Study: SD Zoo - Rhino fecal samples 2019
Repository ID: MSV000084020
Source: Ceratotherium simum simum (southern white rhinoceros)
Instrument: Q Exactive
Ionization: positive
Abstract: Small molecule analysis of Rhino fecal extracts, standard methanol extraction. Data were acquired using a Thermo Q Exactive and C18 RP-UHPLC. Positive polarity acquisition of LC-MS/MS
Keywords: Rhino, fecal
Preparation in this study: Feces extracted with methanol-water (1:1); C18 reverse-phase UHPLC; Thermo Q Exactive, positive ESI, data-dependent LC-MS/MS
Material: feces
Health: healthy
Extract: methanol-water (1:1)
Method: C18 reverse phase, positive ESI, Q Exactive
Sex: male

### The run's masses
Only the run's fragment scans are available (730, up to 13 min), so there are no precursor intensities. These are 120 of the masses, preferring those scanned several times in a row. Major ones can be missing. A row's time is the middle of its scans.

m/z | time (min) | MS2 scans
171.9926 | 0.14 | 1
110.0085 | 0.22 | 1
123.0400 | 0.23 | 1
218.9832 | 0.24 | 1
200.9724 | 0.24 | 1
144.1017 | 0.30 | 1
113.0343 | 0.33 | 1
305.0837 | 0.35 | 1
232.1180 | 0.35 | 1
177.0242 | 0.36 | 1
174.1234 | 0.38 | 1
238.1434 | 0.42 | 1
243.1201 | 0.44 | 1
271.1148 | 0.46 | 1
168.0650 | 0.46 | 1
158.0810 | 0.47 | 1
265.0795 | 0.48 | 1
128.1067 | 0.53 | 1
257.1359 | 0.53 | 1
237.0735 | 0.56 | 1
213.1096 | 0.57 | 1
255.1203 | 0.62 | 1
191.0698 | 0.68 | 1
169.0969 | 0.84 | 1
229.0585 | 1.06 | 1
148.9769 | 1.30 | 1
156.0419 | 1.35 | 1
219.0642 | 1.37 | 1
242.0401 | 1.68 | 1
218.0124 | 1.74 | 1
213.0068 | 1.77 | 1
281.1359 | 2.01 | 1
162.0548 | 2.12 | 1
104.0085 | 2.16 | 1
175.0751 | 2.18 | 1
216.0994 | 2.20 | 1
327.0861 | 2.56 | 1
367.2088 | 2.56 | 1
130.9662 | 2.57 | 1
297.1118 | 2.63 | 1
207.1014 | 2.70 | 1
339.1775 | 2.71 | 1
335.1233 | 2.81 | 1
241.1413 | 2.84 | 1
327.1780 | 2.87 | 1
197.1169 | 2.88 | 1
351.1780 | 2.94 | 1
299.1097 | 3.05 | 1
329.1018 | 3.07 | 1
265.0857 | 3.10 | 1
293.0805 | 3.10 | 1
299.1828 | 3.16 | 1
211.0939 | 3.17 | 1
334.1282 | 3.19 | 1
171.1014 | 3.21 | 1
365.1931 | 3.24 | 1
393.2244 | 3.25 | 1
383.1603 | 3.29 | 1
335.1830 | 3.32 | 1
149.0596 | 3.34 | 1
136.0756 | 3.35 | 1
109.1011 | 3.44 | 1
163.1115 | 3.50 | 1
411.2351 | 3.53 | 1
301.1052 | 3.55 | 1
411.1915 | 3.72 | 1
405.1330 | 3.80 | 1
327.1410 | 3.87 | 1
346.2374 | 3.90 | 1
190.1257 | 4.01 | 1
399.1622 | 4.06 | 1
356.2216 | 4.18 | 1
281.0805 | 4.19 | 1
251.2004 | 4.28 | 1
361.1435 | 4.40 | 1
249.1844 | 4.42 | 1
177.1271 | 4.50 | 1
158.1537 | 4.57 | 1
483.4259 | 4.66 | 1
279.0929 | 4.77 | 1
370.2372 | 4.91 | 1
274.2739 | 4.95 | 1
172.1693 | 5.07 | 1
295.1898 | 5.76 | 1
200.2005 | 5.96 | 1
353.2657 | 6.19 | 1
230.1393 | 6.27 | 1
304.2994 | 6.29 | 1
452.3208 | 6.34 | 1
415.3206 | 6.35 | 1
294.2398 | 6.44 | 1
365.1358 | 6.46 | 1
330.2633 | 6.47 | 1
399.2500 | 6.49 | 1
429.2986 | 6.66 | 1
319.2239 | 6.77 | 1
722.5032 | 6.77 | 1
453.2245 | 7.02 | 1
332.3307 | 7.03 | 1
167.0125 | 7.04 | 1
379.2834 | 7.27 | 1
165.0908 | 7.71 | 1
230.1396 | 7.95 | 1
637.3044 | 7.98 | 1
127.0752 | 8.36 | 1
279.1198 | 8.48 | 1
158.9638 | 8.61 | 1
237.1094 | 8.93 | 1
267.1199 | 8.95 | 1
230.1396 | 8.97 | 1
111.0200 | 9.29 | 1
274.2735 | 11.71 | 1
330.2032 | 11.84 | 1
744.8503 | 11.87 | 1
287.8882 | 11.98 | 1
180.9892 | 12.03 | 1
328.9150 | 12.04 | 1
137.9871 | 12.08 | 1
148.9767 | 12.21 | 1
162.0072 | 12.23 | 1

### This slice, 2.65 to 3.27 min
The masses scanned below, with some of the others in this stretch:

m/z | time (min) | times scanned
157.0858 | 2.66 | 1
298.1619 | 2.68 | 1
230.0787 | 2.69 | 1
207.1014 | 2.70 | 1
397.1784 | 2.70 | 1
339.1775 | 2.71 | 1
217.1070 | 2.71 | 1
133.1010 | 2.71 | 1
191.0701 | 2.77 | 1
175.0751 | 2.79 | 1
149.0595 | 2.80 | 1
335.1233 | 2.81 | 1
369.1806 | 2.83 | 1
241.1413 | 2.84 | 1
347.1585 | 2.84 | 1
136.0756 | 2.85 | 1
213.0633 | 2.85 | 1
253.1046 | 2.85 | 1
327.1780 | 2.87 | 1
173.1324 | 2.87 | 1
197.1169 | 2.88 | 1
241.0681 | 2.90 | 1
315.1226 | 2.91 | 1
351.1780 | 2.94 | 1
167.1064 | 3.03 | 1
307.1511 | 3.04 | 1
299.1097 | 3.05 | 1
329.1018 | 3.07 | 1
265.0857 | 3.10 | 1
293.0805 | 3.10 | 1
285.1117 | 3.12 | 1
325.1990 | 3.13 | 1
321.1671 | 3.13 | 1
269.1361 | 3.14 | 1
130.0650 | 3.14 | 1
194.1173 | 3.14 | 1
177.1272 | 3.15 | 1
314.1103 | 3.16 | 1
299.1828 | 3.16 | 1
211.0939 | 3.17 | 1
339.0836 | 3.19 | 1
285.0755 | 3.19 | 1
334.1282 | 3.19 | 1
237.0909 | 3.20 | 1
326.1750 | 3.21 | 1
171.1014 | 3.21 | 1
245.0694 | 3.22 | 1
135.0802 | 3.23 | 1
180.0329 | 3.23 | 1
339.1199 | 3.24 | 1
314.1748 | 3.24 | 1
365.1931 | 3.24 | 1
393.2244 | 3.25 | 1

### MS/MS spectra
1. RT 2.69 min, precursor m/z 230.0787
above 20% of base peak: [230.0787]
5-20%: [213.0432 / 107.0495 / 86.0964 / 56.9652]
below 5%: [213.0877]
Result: Tentative composition C11H13NNaO3+. This ion alone may not settle the call.

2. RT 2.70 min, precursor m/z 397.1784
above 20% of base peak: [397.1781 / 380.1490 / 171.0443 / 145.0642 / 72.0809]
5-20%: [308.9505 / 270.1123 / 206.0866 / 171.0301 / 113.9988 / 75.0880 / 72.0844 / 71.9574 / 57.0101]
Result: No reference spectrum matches. No formula scored well. Fragments with one fitting formula: 145.0642 C10H9O+, 72.0809 C4H10N+.

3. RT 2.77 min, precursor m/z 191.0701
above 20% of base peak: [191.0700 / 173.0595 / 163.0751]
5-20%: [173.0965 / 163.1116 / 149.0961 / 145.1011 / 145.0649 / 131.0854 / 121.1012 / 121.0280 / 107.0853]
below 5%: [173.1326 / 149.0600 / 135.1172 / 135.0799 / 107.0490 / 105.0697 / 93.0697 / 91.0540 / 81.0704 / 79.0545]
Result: Composition C11H11O3+; not identified further.

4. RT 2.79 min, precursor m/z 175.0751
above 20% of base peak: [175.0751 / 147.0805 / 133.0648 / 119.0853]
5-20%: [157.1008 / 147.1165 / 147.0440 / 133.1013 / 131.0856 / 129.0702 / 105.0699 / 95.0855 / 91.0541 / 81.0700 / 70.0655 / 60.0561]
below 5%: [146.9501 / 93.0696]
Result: Fragment formulas: 147.0805 C10H11O+, 147.0440 C9H7O2+, 133.0648 C9H9O+, 131.0856 C10H11+, 119.0853 C9H11+, 105.0699 C8H9+. The ion is best explained as C11H11O2+.

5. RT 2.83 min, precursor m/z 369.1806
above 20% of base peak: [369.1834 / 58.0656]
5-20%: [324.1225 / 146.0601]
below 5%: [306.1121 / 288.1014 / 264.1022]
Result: Likely formula C21H24N2O4 ([M+H]+, ion C21H25N2O4+).

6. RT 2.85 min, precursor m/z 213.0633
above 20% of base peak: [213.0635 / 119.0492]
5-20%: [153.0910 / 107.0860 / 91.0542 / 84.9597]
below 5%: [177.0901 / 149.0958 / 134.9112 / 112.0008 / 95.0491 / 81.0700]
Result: Composition C10H10N2NaO2+; not identified further. This ion alone may not settle the call.

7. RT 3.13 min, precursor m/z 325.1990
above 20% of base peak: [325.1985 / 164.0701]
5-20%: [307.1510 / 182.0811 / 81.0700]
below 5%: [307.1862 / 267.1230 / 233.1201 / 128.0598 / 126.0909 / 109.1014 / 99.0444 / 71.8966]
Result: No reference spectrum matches. No formula scored well. Fragments with one fitting formula: 126.0909 C7H12NO+, 109.1014 C8H13+, 99.0444 C5H7O2+, 81.0700 C6H9+.

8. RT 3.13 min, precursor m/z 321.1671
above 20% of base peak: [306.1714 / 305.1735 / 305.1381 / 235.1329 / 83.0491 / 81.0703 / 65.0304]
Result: Tentative composition C16H26NaO5+.

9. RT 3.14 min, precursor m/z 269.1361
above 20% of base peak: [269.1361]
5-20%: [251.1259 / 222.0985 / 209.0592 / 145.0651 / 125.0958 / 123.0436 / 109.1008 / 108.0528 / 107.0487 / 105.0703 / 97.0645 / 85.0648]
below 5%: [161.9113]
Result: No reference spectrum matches. No formula scored well. Mass differences fit H2O to 251.1259. Fragments with one fitting formula: 125.0958 C8H13O+, 123.0436 C7H7O2+, 107.0487 C7H7O+, 97.0645 C6H9O+, 85.0648 C5H9O+.

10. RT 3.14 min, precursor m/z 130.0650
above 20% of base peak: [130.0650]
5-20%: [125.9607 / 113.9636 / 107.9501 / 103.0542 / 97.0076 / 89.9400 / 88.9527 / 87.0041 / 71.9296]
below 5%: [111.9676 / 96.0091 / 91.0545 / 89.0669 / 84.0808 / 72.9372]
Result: Tentative composition C9H8N+.

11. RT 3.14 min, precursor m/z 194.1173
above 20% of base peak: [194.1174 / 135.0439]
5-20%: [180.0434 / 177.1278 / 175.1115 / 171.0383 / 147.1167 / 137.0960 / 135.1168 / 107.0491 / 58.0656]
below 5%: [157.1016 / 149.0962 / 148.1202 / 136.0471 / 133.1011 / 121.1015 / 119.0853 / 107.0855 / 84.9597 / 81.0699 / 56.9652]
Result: Likely formula C11H15NO2 ([M+H]+, ion C11H16NO2+).

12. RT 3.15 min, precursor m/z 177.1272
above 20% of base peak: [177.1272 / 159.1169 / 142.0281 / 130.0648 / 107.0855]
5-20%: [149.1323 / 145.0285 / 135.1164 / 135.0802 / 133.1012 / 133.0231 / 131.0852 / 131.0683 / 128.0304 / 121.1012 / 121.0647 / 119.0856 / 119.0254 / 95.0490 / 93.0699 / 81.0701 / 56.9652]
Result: Composition C12H17O+; not identified further.

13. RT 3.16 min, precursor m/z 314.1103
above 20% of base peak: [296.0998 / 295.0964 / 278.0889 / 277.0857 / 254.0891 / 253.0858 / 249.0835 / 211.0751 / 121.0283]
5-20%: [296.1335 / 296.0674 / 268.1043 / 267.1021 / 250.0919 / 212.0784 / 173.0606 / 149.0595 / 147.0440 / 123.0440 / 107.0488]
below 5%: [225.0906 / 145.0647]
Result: Tentative composition C18H17O5+. What was isolated is the M+1 isotope of that ion.

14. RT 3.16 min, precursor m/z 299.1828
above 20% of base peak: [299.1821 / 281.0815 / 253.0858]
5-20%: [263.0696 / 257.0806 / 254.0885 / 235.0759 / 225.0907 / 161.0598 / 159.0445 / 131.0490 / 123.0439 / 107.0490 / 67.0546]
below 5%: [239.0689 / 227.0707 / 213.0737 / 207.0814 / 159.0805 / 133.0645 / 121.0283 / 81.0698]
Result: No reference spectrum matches. No formula scored well. Fragments with one fitting formula: 67.0546 C5H7+.

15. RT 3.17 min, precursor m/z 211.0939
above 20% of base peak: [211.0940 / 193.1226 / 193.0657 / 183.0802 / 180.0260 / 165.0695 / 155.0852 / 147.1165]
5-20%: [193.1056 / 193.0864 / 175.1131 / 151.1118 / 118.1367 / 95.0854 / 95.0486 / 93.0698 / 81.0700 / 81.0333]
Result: Composition C9H16NaO4+; not identified further. A better scan would help confirm this.

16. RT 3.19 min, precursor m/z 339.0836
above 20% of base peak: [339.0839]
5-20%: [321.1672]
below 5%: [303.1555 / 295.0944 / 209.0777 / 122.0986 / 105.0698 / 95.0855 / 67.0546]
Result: Tentative composition C17H16NaO6+.

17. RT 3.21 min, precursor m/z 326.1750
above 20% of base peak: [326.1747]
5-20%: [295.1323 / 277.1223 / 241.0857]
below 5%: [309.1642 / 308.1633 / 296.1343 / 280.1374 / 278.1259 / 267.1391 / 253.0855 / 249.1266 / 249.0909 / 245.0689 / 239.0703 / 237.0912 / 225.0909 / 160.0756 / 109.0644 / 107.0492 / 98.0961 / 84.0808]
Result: Likely formula C20H23NO3 ([M+H]+, ion C20H24NO3+).

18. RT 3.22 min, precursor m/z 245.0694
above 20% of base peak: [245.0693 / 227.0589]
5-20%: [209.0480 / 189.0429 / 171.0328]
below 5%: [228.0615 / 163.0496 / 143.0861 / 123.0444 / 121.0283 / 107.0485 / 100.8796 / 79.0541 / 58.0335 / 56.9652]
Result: Reads as metal adduct ion.

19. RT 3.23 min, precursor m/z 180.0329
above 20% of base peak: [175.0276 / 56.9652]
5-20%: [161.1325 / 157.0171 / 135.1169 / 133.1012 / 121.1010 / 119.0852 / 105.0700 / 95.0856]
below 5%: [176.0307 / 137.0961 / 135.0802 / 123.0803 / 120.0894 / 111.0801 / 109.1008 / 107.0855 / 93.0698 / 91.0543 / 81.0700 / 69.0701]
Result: Reads as calcium adduct ion (CaC7H10NO2+).

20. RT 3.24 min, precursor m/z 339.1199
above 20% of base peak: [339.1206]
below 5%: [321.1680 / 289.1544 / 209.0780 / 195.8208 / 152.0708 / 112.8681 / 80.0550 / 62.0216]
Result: Tentative composition C18H20NaO5+. A better scan would help confirm this.

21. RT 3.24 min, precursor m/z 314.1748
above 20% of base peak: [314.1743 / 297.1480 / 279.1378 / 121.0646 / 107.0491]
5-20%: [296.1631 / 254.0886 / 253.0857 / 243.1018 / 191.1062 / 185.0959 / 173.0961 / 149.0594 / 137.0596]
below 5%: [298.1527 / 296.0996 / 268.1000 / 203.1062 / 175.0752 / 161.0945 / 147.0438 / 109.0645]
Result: Composition C19H24NO3+; not identified further.

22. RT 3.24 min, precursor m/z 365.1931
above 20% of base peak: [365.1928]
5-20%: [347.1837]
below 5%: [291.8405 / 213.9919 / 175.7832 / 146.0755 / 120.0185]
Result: Tentative composition C18H30NaO6+.
Possible structures for C18H30O6 [M+Na]+ (probability): 2,3-Dinor-6-keto-prostaglandin F1 a, CCCCCC(O)C=CC1C(O)CC(O)C1CC(=O)CCC(=O)O 27% | something else 73%

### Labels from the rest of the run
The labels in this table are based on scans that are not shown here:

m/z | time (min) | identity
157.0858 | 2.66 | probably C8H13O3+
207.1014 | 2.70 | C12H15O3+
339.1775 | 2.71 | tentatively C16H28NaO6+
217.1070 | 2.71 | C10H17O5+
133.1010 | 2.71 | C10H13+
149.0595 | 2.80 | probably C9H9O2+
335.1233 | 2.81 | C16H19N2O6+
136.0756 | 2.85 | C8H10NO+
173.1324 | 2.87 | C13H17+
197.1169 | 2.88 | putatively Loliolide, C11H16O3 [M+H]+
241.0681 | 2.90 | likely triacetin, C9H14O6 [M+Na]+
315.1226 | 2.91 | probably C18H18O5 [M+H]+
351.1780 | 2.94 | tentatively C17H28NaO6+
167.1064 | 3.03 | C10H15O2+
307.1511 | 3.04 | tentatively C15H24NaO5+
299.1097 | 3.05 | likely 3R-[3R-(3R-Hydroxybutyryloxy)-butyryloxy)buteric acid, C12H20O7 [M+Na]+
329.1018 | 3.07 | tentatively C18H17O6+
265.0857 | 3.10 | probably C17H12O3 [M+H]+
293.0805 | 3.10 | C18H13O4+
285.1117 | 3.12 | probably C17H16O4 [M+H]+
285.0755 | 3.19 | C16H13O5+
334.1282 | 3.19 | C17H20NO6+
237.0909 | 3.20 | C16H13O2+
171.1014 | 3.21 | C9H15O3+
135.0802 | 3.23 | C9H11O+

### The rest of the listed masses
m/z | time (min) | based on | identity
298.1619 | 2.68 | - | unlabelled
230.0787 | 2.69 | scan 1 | tentatively C11H13NNaO3+
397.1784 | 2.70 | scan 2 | unlabelled
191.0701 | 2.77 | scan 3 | C11H11O3+
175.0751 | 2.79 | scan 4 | C11H11O2+
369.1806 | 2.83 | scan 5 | probably C21H24N2O4 [M+H]+
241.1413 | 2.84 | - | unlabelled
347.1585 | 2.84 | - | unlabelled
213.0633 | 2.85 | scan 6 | probably C10H10N2NaO2+
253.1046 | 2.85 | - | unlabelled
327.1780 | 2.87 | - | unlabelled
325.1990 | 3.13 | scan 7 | unlabelled
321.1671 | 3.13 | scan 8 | tentatively C16H26NaO5+
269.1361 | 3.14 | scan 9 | unlabelled
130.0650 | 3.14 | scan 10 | tentatively C9H8N+
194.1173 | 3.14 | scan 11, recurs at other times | probably C11H15NO2 [M+H]+ (perhaps background, or a peak's tail)
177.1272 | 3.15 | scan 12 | C12H17O+
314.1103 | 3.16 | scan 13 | perhaps an isotope peak of C18H17O5+
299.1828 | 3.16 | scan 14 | unlabelled
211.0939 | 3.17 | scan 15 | probably C9H16NaO4+
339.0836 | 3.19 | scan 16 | tentatively C17H16NaO6+
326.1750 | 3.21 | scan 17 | probably C20H23NO3 [M+H]+
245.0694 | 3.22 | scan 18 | probably a metal adduct ion
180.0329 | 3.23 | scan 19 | probably a calcium adduct ion
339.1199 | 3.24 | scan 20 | tentatively C18H20NaO5+
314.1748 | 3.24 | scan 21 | C19H24NO3+
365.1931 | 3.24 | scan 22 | tentatively C18H30NaO6+
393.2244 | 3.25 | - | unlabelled